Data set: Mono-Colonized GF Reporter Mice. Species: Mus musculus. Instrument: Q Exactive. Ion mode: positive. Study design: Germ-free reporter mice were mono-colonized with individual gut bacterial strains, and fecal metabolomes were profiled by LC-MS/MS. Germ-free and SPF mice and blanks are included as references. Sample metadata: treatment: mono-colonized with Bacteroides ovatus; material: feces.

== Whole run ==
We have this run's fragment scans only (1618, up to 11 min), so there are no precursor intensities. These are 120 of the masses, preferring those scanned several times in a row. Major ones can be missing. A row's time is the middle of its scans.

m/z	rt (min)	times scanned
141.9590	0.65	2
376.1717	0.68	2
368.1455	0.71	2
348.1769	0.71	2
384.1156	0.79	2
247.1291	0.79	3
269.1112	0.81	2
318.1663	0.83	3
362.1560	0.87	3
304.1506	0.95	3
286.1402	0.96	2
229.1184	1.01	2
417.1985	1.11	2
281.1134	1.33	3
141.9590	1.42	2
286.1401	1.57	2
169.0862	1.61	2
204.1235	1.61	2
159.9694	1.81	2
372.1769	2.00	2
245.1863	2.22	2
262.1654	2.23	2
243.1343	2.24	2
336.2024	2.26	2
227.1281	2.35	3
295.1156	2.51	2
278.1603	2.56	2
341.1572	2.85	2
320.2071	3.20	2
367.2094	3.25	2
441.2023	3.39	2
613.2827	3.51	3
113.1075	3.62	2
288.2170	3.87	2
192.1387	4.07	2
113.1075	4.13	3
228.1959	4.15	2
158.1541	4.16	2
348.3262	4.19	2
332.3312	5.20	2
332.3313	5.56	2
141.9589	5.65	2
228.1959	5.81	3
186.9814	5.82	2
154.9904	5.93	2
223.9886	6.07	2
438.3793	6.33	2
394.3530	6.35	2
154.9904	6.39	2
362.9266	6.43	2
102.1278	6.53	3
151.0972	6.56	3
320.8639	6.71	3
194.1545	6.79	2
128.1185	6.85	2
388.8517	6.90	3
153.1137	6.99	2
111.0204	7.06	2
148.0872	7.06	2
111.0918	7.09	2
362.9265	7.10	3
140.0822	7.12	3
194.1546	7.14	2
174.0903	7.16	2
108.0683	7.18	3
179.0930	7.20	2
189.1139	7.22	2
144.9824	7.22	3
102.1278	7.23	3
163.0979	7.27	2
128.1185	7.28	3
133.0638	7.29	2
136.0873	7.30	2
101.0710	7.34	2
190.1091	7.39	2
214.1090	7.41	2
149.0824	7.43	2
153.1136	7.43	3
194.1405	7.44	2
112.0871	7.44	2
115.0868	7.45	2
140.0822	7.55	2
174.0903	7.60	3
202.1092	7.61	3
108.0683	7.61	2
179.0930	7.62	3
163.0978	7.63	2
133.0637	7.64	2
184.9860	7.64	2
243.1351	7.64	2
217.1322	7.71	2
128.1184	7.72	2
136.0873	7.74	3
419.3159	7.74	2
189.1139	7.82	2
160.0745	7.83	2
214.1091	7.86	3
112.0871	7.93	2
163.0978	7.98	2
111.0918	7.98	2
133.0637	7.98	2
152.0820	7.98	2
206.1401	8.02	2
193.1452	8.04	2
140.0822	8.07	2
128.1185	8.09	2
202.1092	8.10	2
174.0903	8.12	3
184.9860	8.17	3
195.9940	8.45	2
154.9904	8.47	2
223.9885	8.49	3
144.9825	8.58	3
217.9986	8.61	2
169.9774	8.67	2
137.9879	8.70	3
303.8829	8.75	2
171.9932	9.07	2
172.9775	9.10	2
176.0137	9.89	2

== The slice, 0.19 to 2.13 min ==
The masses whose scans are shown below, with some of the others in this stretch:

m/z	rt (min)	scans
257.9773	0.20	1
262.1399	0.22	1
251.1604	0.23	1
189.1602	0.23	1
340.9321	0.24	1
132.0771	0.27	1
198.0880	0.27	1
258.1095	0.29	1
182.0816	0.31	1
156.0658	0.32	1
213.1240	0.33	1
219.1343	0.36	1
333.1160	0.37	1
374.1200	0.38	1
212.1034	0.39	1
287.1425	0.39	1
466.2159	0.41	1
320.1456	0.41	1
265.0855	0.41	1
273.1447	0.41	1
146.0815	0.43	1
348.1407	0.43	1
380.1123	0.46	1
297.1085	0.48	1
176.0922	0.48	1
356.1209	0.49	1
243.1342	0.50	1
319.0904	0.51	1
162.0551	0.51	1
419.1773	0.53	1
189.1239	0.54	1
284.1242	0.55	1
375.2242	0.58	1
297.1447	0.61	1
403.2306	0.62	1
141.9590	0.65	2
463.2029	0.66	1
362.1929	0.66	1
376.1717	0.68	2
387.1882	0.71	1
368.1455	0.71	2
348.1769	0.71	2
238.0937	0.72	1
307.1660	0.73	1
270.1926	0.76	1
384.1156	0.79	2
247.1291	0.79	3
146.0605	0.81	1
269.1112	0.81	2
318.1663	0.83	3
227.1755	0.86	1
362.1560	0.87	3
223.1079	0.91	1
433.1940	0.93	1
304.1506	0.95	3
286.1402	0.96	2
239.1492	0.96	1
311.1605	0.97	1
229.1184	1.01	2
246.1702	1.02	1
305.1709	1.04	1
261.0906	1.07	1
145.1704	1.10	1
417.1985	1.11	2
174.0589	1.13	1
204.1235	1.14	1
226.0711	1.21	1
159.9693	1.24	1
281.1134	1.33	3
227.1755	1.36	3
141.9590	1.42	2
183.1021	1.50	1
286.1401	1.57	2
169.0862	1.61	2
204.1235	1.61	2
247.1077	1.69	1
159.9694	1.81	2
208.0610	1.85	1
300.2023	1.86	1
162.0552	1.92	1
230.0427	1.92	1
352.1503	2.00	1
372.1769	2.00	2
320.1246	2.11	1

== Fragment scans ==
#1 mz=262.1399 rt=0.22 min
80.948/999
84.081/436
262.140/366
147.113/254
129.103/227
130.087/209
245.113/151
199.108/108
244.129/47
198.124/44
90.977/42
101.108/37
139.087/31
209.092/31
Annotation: C10H20N3O5+; most likely C10H19N3O5 as [M+H]+. No structure assigned.
Peak formulas, by exact mass:
  262.140 = C10H20N3O5+ precursor
  245.113 = C10H17N2O5+ loss of NH3
  244.129 = C10H18N3O4+ loss of H2O
  199.108 = C9H15N2O3+ loss of CH5NO2
  198.124 = C9H16N3O2+ loss of CH2O2 + H2O
  147.113 = C6H15N2O2+
  130.087 = C6H12NO2+
  129.103 = C6H13N2O+
  84.081 = C5H10N+

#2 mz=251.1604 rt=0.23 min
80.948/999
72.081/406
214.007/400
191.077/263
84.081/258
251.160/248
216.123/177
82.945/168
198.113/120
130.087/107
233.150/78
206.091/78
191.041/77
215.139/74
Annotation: C10H23N2O5+; most likely C10H22N2O5 as [M+H]+. No structure assigned.

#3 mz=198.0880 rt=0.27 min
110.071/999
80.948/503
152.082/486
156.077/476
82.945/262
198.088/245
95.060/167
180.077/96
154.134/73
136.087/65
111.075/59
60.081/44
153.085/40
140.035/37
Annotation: [M+H]+ of C8H11N3O3; a weak lead is N-Acetylhistidine, CC(=O)NC(Cc1cnc[nH]1)C(=O)O or something close to it. Class: Carboxylic acids and derivatives.
Structure candidates for C8H11N3O3 [M+H]+, most likely first:
  N-Acetylhistidine, CC(=O)NC(Cc1cnc[nH]1)C(=O)O: 0.26
  none of these: 0.74
Peak formulas, by exact mass:
  198.088 = C8H12N3O3+ precursor
  180.077 = C8H10N3O2+ loss of H2O
  156.077 = C6H10N3O2+ loss of C2H2O
  152.082 = C7H10N3O+ loss of CH2O2
  136.087 = C7H10N3+ loss of CH2O3
  110.071 = C5H8N3+ loss of C3H4O3
  95.060 = C5H7N2+

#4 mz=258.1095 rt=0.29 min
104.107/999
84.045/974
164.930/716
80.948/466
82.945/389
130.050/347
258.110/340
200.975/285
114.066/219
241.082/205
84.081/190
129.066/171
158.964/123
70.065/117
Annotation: Best ion formula, uncertain: C8H21NO6P+.

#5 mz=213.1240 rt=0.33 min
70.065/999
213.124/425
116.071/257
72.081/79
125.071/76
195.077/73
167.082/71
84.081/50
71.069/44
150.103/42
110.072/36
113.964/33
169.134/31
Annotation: The ion is C10H17N2O3+.
Peak formulas, by exact mass:
  213.124 = C10H17N2O3+ precursor
  167.082 = C8H11N2O2+ loss of C2H6O
  125.071 = C6H9N2O+ loss of C4H8O2
  116.071 = C5H10NO2+ loss of C5H7NO
  84.081 = C5H10N+
  72.081 = C4H10N+
  70.065 = C4H8N+

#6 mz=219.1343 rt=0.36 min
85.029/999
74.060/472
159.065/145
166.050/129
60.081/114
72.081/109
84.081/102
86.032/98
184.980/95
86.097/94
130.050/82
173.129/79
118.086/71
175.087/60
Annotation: C9H19N2O4+; most likely C9H18N2O4 as [M+H]+. No structure assigned.
Peak formulas, by exact mass:
  173.129 = C8H17N2O2+ loss of CH2O2
  159.065 = C7H11O4+ loss of C2H8N2
  130.050 = C5H8NO3+ loss of C4H11NO
  118.086 = C5H12NO2+
  86.097 = C5H12N+
  85.029 = C4H5O2+
  84.081 = C5H10N+
  74.060 = C3H8NO+
  72.081 = C4H10N+
  60.081 = C3H10N+

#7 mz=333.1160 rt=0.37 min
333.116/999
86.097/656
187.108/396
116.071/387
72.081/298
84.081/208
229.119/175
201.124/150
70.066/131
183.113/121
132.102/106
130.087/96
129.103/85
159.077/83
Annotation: Tentative formulas, best first: C10H17N6O7+ 0.30. Small ions: 159.077 C6H11N2O3+, 132.102 C6H14NO2+, 130.087 C6H12NO2+, 129.103 C6H13N2O+, 116.071 C5H10NO2+, 86.097 C5H12N+, 84.081 C5H10N+, 72.081 C4H10N+, 70.066 C4H8N+.

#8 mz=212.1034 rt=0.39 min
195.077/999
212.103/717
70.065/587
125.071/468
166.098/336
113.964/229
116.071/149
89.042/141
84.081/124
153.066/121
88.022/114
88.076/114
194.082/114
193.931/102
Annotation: The ion is C9H14N3O3+.
Peak formulas, by exact mass:
  212.103 = C9H14N3O3+ precursor
  195.077 = C9H11N2O3+ loss of NH3
  166.098 = C8H12N3O+ loss of CH2O2
  153.066 = C7H9N2O2+ loss of C2H5NO
  125.071 = C6H9N2O+ loss of C3H5NO2
  116.071 = C5H10NO2+ loss of C4H4N2O
  88.076 = C4H10NO+
  84.081 = C5H10N+
  70.065 = C4H8N+

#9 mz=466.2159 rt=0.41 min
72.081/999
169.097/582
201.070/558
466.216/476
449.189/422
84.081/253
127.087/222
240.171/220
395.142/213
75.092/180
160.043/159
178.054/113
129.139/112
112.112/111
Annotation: Tentative formulas, best first: C26H32N3O3S+ 0.75; C20H33N3NaO8+ 0.17. If C26H32N3O3S+: peaks explained: 449.189 C26H29N2O3S+, 395.142 C22H23N2O3S+, 240.171 C12H22N3O2+, 178.054 C6H12NO3S+, 169.097 C8H13N2O2+, 160.043 C6H10NO2S+, 129.139 C7H17N2+, 127.087 C6H11N2O+, 112.112 C7H14N+, 84.081 C5H10N+, 75.092 C3H11N2+, 72.081 C4H10N+. Precursor loses NH3 to 449.189.

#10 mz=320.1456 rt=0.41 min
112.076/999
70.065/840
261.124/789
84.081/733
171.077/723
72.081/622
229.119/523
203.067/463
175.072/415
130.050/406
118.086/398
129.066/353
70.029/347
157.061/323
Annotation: C12H22N3O7+; most likely C12H21N3O7 as [M+H]+. No structure assigned.
Peak formulas, by exact mass:
  229.119 = C10H17N2O4+ loss of C2H5NO3
  203.067 = C7H11N2O5+
  175.072 = C6H11N2O4+
  171.077 = C7H11N2O3+
  157.061 = C6H9N2O3+
  130.050 = C5H8NO3+
  129.066 = C5H9N2O2+
  118.086 = C5H12NO2+
  112.076 = C6H10NO+
  84.081 = C5H10N+
  72.081 = C4H10N+
  70.065 = C4H8N+
  70.029 = C3H4NO+

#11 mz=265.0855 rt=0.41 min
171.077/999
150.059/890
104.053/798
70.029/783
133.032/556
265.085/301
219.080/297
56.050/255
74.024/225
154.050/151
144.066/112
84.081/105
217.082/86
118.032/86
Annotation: The ion is C9H17N2O5S+.
Peak formulas, by exact mass:
  265.085 = C9H17N2O5S+ precursor
  219.080 = C8H15N2O3S+ loss of CH2O2
  217.082 = C8H13N2O5+ loss of CH4S
  171.077 = C7H11N2O3+ loss of C2H6O2S
  154.050 = C7H8NO3+
  150.059 = C5H12NO2S+
  144.066 = C6H10NO3+
  133.032 = C5H9O2S+
  118.032 = C4H8NOS+
  104.053 = C4H10NS+
  84.081 = C5H10N+
  74.024 = C2H4NO2+
  70.029 = C3H4NO+
  56.050 = C3H6N+

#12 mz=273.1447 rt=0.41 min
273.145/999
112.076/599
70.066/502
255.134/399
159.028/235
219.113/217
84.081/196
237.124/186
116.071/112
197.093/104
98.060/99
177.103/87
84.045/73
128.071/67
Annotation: C12H21N2O5+; most likely C12H20N2O5 as [M+H]+. No structure assigned.
Structure candidates for C12H20N2O5 [M+H]+, most likely first:
  4-[5-(3,4-dihydroxybutyl)pyrazin-2-yl]butane-1,2,3-triol, OCC(O)CCc1cnc(CC(O)C(O)CO)cn1: 0.06
  1-[6-(4-hydroxybutyl)pyrazin-2-yl]butane-1,2,3,4-tetrol, OCCCCc1cncc(C(O)C(O)C(O)CO)n1: 0.05
  none of these: 0.89
Peak formulas, by exact mass:
  273.145 = C12H21N2O5+ precursor
  255.134 = C12H19N2O4+ loss of H2O
  237.124 = C12H17N2O3+ loss of 2 H2O
  219.113 = C12H15N2O2+ loss of 3 H2O
  197.093 = C9H13N2O3+ loss of C3H8O2
  177.103 = C10H13N2O+
  128.071 = C6H10NO2+
  116.071 = C5H10NO2+
  112.076 = C6H10NO+
  98.060 = C5H8NO+
  84.081 = C5H10N+
  84.045 = C4H6NO+
  70.066 = C4H8N+

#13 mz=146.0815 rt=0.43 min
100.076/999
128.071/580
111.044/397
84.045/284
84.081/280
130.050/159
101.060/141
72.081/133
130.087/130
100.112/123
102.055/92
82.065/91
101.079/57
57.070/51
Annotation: The ion is C6H12NO3+.
Peak formulas, by exact mass:
  130.050 = C5H8NO3+ loss of CH4
  128.071 = C6H10NO2+ loss of H2O
  111.044 = C6H7O2+ loss of H2O + NH3
  102.055 = C4H8NO2+ loss of C2H4O
  101.060 = C5H9O2+ loss of CH3NO
  100.076 = C5H10NO+ loss of CH2O2
  84.081 = C5H10N+ loss of CH2O3
  84.045 = C4H6NO+ loss of C2H6O2
  82.065 = C5H8N+ loss of CH2O2 + H2O
  72.081 = C4H10N+ loss of C2H2O3
  57.070 = C4H9+ loss of C2H3NO3

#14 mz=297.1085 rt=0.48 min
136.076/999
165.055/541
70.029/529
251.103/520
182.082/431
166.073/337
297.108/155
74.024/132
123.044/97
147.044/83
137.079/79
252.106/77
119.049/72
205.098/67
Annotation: Tentatively NC(CC(=O)NC(Cc1ccc(O)cc1)C(=O)O)C(=O)O (C13H16N2O6, [M+H]+).
Structure candidates for C13H16N2O6 [M+H]+, most likely first:
  NC(CC(=O)NC(Cc1ccc(O)cc1)C(=O)O)C(=O)O: 0.62
  Aspartyltyrosine, NC(CC(=O)O)C(=O)NC(Cc1ccc(O)cc1)C(=O)O: 0.09
  none of these: 0.29
Peak formulas, by exact mass:
  297.108 = C13H17N2O6+ precursor
  251.103 = C12H15N2O4+ loss of CH2O2
  205.098 = C11H13N2O2+ loss of C2H4O4
  182.082 = C9H12NO3+
  165.055 = C9H9O3+
  147.044 = C9H7O2+
  136.076 = C8H10NO+
  123.044 = C7H7O2+
  119.049 = C8H7O+
  74.024 = C2H4NO2+
  70.029 = C3H4NO+

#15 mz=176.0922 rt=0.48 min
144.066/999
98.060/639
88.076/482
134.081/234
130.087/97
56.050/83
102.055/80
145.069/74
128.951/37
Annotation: C7H14NO4+; most likely C7H13NO4 as [M+H]+. No structure assigned.
Structure candidates for C7H13NO4 [M+H]+, most likely first:
  2-acetamido-4-methoxybutanoic acid, COCCC(NC(C)=O)C(=O)O: 0.48
  none of these: 0.52
Peak formulas, by exact mass:
  144.066 = C6H10NO3+ loss of CH4O
  134.081 = C5H12NO3+ loss of C2H2O
  130.087 = C6H12NO2+ loss of CH2O2
  102.055 = C4H8NO2+ loss of C3H6O2
  98.060 = C5H8NO+ loss of C2H6O3
  88.076 = C4H10NO+ loss of C3H4O3
  56.050 = C3H6N+

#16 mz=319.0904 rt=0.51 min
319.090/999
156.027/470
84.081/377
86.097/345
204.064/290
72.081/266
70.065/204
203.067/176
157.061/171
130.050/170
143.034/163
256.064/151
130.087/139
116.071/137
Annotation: Comes out with scan 14, and the two masses fit one molecule, C13H16N2O6, as [M+H]+ there and [M+Na]+ here. The ion is then C13H16N2NaO6+.
Structure candidates for C13H16N2O6 [M+Na]+, most likely first:
  Aspartyltyrosine, NC(CC(=O)O)C(=O)NC(Cc1ccc(O)cc1)C(=O)O: 0.07
  NC(CC(=O)NC(Cc1ccc(O)cc1)C(=O)O)C(=O)O: 0.06
  none of these: 0.87
Peak formulas, by exact mass:
  319.090 = C13H16N2NaO6+ precursor
  204.064 = C9H11NNaO3+
  203.067 = C7H11N2O5+
  157.061 = C6H9N2O3+
  156.027 = C4H7NNaO4+
  143.034 = C6H7O4+
  130.087 = C6H12NO2+
  130.050 = C5H8NO3+
  116.071 = C5H10NO2+
  86.097 = C5H12N+
  84.081 = C5H10N+
  72.081 = C4H10N+
  70.065 = C4H8N+

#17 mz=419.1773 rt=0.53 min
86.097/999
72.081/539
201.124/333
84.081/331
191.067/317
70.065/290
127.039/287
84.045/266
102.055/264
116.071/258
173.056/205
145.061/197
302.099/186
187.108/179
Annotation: C16H27N4O9+; most likely C16H26N4O9 as [M+H]+. No structure assigned.
Peak formulas, by exact mass:
  302.099 = C11H16N3O7+
  201.124 = C9H17N2O3+
  191.067 = C6H11N2O5+
  187.108 = C8H15N2O3+
  173.056 = C6H9N2O4+
  145.061 = C5H9N2O3+
  127.039 = C6H7O3+
  116.071 = C5H10NO2+
  102.055 = C4H8NO2+
  86.097 = C5H12N+
  84.081 = C5H10N+
  84.045 = C4H6NO+
  72.081 = C4H10N+
  70.065 = C4H8N+

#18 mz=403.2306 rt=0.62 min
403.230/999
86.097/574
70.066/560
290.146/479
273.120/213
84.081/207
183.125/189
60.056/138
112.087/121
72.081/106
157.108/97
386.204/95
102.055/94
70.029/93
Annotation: C16H31N6O6+; most likely C16H30N6O6 as [M+H]+. No structure assigned.
Peak formulas, by exact mass:
  403.230 = C16H31N6O6+ precursor
  386.204 = C16H28N5O6+ loss of NH3
  290.146 = C10H20N5O5+
  273.120 = C10H17N4O5+
  183.125 = C8H15N4O+
  157.108 = C6H13N4O+
  112.087 = C5H10N3+
  102.055 = C4H8NO2+
  86.097 = C5H12N+
  84.081 = C5H10N+
  72.081 = C4H10N+
  70.066 = C4H8N+
  70.029 = C3H4NO+

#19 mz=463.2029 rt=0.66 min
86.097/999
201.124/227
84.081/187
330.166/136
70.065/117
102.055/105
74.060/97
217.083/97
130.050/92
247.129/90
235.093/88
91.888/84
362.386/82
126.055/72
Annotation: C18H31N4O10+; most likely C18H30N4O10 as [M+H]+. No structure assigned. Class: Polypeptides.
Structure candidates for C18H30N4O10 [M+H]+, most likely first:
  Asp-Leu-Thr-Asp, CC(C)CC(NC(=O)C(N)CC(=O)O)C(=O)NC(C(=O)NC(CC(=O)O)C(=O)O)C(C)O: 0.12
  CC(C)CC(N)C(=O)NC(CC(=O)O)C(=O)NC(C(=O)NC(CC(=O)O)C(=O)O)C(C)O (in silico): 0.09
  none of these: 0.79
Peak formulas, by exact mass:
  330.166 = C14H24N3O6+
  247.129 = C10H19N2O5+
  235.093 = C8H15N2O6+
  217.083 = C8H13N2O5+
  201.124 = C9H17N2O3+
  130.050 = C5H8NO3+
  126.055 = C6H8NO2+
  102.055 = C4H8NO2+
  86.097 = C5H12N+
  84.081 = C5H10N+
  74.060 = C3H8NO+
  70.065 = C4H8N+

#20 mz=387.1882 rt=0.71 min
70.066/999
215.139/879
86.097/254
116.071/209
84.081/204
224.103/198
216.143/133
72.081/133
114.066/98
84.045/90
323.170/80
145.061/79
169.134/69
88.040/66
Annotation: C16H27N4O7+; most likely C16H26N4O7 as [M+H]+. No structure assigned.
Structure candidates for C16H26N4O7 [M+H]+, most likely first:
  CC(C)C(NC(=O)C1CCCN1C(=O)CNC(=O)C(N)CC(=O)O)C(=O)O (in silico): 0.19
  none of these: 0.81
Peak formulas, by exact mass:
  224.103 = C10H14N3O3+
  215.139 = C10H19N2O3+
  169.134 = C9H17N2O+
  145.061 = C5H9N2O3+
  116.071 = C5H10NO2+
  114.066 = C4H8N3O+
  88.040 = C3H6NO2+
  86.097 = C5H12N+
  84.081 = C5H10N+
  84.045 = C4H6NO+
  72.081 = C4H10N+
  70.066 = C4H8N+

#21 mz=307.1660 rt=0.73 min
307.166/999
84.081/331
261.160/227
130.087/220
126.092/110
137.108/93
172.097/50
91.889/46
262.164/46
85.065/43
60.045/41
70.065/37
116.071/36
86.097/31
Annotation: The ion is C16H23N2O4+.
Peak formulas, by exact mass:
  307.166 = C16H23N2O4+ precursor
  261.160 = C15H21N2O2+ loss of CH2O2
  172.097 = C8H14NO3+
  137.108 = C8H13N2+
  130.087 = C6H12NO2+
  126.092 = C7H12NO+
  116.071 = C5H10NO2+
  86.097 = C5H12N+
  85.065 = C5H9O+
  84.081 = C5H10N+
  70.065 = C4H8N+
  60.045 = C2H6NO+

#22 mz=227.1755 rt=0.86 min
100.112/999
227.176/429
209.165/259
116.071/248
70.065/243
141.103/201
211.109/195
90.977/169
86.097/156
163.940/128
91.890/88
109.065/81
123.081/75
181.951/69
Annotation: The ion is C12H23N2O2+.
Peak formulas, by exact mass:
  227.176 = C12H23N2O2+ precursor
  209.165 = C12H21N2O+ loss of H2O
  141.103 = C7H13N2O+ loss of C5H10O
  123.081 = C8H11O+
  116.071 = C5H10NO2+
  109.065 = C7H9O+
  100.112 = C6H14N+
  86.097 = C5H12N+
  70.065 = C4H8N+

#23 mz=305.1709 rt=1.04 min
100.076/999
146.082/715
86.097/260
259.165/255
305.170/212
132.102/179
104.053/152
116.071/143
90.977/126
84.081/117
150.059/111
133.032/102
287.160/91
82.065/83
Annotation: C13H25N2O6+; most likely C13H24N2O6 as [M+H]+. No structure assigned. Class: Carboxylic acids and derivatives.
Peak formulas, by exact mass:
  305.170 = C13H25N2O6+ precursor
  287.160 = C13H23N2O5+ loss of H2O
  259.165 = C12H23N2O4+ loss of CH2O2
  146.082 = C6H12NO3+
  132.102 = C6H14NO2+
  116.071 = C5H10NO2+
  100.076 = C5H10NO+
  86.097 = C5H12N+
  84.081 = C5H10N+
  82.065 = C5H8N+

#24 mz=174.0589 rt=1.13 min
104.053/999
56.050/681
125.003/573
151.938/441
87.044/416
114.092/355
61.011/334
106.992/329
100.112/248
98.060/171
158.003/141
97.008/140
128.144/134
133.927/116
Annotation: [M+H-H2O]+ of C7H13NO3S; a weak lead is N-acetyl-dl-methionine, CSCCC(NC(C)=O)C(=O)O or something close to it.
Structure candidates for C7H13NO3S [M+H-H2O]+, most likely first:
  N-acetyl-dl-methionine, CSCCC(NC(C)=O)C(=O)O: 0.43
  none of these: 0.57
Peak formulas, by exact mass:
  114.092 = C6H12NO+ loss of COS
  104.053 = C4H10NS+ loss of C3H2O2
  98.060 = C5H8NO+ loss of C2H4OS
  87.044 = C4H7O2+ loss of C3H5NS
  61.011 = C2H5S+
  56.050 = C3H6N+

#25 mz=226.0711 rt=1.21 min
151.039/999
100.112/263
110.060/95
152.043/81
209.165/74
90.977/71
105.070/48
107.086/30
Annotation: The ion is C10H12NO5+.
Peak formulas, by exact mass:
  151.039 = C8H7O3+ loss of C2H5NO2
  110.060 = C6H8NO+
  105.070 = C8H9+

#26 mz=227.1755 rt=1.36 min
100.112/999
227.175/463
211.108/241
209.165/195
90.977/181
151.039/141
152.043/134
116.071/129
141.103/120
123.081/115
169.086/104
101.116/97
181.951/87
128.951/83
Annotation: The ion is C12H23N2O2+.
Peak formulas, by exact mass:
  227.175 = C12H23N2O2+ precursor
  209.165 = C12H21N2O+ loss of H2O
  141.103 = C7H13N2O+ loss of C5H10O
  123.081 = C8H11O+
  116.071 = C5H10NO2+
  100.112 = C6H14N+

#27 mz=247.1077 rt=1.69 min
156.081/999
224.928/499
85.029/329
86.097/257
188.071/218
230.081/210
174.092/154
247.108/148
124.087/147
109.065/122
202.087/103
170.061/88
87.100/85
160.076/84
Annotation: C13H15N2O3+; most likely C13H14N2O3 as [M+H]+. No structure assigned.
Structure candidates for C13H14N2O3 [M+H]+, most likely first:
  O=C(O)C1Cc2c([nH]c3ccccc23)C(CO)N1: 0.27
  N-Acetyltryptophan, CC(=O)NC(Cc1c[nH]c2ccccc12)C(=O)O: 0.04
  none of these: 0.69
Peak formulas, by exact mass:
  247.108 = C13H15N2O3+ precursor
  230.081 = C13H12NO3+ loss of NH3
  202.087 = C12H12NO2+ loss of CH3NO
  188.071 = C11H10NO2+ loss of C2H5NO
  174.092 = C11H12NO+ loss of C2H3NO2
  170.061 = C11H8NO+ loss of C2H7NO2
  160.076 = C10H10NO+ loss of C3H5NO2
  156.081 = C11H10N+ loss of C2H5NO3
  109.065 = C7H9O+
  85.029 = C4H5O2+

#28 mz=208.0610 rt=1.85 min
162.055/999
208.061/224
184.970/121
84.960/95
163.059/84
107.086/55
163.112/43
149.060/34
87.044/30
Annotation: C10H10NO4+; most likely C10H9NO4 as [M+H]+. No structure assigned.
Peak formulas, by exact mass:
  208.061 = C10H10NO4+ precursor
  162.055 = C9H8NO2+ loss of CH2O2

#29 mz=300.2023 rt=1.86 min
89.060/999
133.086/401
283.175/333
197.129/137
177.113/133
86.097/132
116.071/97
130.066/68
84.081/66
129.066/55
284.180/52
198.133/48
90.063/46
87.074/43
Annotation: Likely Hexaethylene glycol, OCCOCCOCCOCCOCCOCCO (C12H26O7, [M+NH4]+).
Structure candidates for C12H26O7 [M+NH4]+, most likely first:
  Hexaethylene glycol, OCCOCCOCCOCCOCCOCCO: 0.83
  none of these: 0.17
Peak formulas, by exact mass:
  283.175 = C12H27O7+ loss of NH3
  133.086 = C6H13O3+ (*CCOCCOCCO)
  89.060 = C4H9O2+ (*CCOCCO)

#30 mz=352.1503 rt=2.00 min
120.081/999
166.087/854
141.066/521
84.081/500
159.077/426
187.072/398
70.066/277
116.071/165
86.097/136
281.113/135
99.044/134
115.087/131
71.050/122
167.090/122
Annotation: [M+H]+ of C16H21N3O6; a weak lead is Ala-Asp-Phe, CC(N)C(=O)NC(CC(=O)O)C(=O)NC(Cc1ccccc1)C(=O)O or something close to it.
Peak formulas, by exact mass:
  281.113 = C13H17N2O5+ loss of C3H5NO
  187.072 = C7H11N2O4+
  166.087 = C9H12NO2+
  159.077 = C6H11N2O3+
  141.066 = C6H9N2O2+
  120.081 = C8H10N+
  116.071 = C5H10NO2+
  115.087 = C5H11N2O+
  99.044 = C5H7O2+
  86.097 = C5H12N+
  84.081 = C5H10N+
  71.050 = C4H7O+
  70.066 = C4H8N+

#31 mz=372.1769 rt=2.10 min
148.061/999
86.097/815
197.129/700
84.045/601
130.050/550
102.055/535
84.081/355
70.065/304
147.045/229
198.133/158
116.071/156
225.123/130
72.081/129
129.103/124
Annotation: C16H26N3O7+; most likely C16H25N3O7 as [M+H]+. No structure assigned.
Structure candidates, most likely first:
  CC(C)CC(NC(=O)C1CCC(=O)N1)C(=O)NC(CCC(=O)O)C(=O)O as [M+H]+ (in silico): 0.15
  Glu-Leu-Glu, CC(C)CC(NC(=O)C(N)CCC(=O)O)C(=O)NC(CCC(=O)O)C(=O)O as [M+H-H2O]+: 0.10
  none of these: 0.75
Peak formulas, by exact mass:
  225.123 = C11H17N2O3+
  197.129 = C10H17N2O2+
  148.061 = C5H10NO4+
  147.045 = C9H7O2+
  130.050 = C5H8NO3+
  129.103 = C6H13N2O+
  116.071 = C5H10NO2+
  102.055 = C4H8NO2+
  86.097 = C5H12N+
  84.081 = C5H10N+
  84.045 = C4H6NO+
  72.081 = C4H10N+
  70.065 = C4H8N+

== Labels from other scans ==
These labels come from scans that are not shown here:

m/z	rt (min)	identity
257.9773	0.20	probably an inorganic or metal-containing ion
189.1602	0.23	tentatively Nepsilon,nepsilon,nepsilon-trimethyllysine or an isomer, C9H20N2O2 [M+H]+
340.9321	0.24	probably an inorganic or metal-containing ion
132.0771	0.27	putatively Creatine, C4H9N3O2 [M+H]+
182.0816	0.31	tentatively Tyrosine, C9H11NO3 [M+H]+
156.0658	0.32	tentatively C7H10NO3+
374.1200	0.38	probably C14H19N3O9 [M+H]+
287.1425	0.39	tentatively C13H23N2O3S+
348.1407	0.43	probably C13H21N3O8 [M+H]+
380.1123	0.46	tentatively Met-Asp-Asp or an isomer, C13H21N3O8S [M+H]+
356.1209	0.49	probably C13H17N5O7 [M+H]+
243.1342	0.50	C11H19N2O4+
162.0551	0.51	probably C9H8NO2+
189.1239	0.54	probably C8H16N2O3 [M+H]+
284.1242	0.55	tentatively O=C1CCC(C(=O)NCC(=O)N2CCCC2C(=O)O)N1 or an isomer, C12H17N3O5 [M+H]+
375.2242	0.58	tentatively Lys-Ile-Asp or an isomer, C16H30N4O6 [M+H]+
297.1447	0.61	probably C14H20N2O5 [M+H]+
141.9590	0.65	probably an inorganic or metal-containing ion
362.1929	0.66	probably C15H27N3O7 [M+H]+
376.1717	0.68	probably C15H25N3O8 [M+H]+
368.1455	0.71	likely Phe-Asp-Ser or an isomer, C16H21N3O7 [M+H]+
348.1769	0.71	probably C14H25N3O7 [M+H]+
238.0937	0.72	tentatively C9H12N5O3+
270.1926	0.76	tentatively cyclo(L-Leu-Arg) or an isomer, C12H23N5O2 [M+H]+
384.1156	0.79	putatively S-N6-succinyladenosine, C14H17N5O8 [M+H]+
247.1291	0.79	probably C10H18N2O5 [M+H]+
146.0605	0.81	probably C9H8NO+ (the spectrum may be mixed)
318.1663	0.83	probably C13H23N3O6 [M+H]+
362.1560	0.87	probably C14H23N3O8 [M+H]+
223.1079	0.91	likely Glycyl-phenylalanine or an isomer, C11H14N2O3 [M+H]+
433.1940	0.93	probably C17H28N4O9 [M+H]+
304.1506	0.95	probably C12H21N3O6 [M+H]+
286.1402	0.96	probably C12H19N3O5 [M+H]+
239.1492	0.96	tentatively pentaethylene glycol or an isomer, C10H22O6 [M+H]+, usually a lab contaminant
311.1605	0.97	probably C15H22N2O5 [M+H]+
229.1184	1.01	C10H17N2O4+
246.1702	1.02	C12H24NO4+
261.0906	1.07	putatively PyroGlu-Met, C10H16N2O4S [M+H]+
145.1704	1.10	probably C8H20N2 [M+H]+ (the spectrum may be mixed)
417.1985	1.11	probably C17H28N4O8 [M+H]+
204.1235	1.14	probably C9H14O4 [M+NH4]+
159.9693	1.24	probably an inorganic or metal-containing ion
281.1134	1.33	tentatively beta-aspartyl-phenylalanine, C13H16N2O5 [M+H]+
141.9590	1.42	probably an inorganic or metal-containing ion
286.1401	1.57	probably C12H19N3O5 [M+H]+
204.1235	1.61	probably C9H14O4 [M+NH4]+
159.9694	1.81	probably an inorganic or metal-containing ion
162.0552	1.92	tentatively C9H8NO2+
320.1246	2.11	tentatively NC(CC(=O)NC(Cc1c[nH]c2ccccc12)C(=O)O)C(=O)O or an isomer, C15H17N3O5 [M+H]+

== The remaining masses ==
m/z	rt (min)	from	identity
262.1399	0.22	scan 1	probably C10H19N3O5 [M+H]+
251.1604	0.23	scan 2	probably C10H22N2O5 [M+H]+
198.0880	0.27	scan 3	tentatively N-Acetylhistidine or an isomer, C8H11N3O3 [M+H]+
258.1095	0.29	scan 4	tentatively C8H21NO6P+
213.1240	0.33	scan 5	C10H17N2O3+
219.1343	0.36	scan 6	probably C9H18N2O4 [M+H]+
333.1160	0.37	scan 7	unknown
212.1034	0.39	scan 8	C9H14N3O3+
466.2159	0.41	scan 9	unknown
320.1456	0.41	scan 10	probably C12H21N3O7 [M+H]+
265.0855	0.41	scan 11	C9H17N2O5S+
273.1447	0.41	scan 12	probably C12H20N2O5 [M+H]+
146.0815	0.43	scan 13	C6H12NO3+
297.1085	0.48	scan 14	tentatively NC(CC(=O)NC(Cc1ccc(O)cc1)C(=O)O)C(=O)O, C13H16N2O6 [M+H]+
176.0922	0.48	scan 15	probably C7H13NO4 [M+H]+
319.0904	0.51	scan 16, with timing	probably [M+Na]+ of the molecule that gives 297.1085 (tentatively NC(CC(=O)NC(Cc1ccc(O)cc1)C(=O)O)C(=O)O)
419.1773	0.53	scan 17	probably C16H26N4O9 [M+H]+
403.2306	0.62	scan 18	probably C16H30N6O6 [M+H]+
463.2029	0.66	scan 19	probably C18H30N4O10 [M+H]+
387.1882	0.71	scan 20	probably C16H26N4O7 [M+H]+
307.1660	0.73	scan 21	C16H23N2O4+
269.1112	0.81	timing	probably [M+Na]+ of the molecule that gives 247.1291 (C10H18N2O5)
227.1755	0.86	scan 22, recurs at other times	C12H23N2O2+ (perhaps background, or a peak's tail)
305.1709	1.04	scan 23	probably C13H24N2O6 [M+H]+
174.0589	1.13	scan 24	tentatively N-acetyl-dl-methionine or an isomer, C7H13NO3S [M+H-H2O]+
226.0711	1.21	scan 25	C10H12NO5+
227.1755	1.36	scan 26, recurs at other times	C12H23N2O2+ (perhaps background, or a peak's tail)
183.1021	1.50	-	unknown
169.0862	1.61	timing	probably [M+H-H2O]+ of the molecule that gives 204.1235 (C9H14O4)
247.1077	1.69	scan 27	probably C13H14N2O3 [M+H]+
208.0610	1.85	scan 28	probably C10H9NO4 [M+H]+
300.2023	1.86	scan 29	likely Hexaethylene glycol, C12H26O7 [M+NH4]+, usually a lab contaminant
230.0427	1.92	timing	probably [M+Na]+ of the molecule that gives 208.0610 (C10H9NO4)
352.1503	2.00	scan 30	tentatively Ala-Asp-Phe or an isomer, C16H21N3O6 [M+H]+
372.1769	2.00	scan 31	probably C16H25N3O7 [M+H]+

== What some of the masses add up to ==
- At 0.48 min, 2 masses probably come from one molecule, tentatively NC(CC(=O)NC(Cc1ccc(O)cc1)C(=O)O)C(=O)O (C13H16N2O6): 297.1085 [M+H]+ and 319.0904 [M+Na]+.
- At 0.79 min, 2 masses probably come from one molecule, C10H18N2O5: 247.1291 [M+H]+ and 269.1112 [M+Na]+.
- At 1.61 min, 2 masses probably come from one molecule, C9H14O4: 204.1235 [M+NH4]+ and 169.0862 [M+H-H2O]+.
- At 1.85 min, 2 masses probably come from one molecule, C10H9NO4: 208.0610 [M+H]+ and 230.0427 [M+Na]+.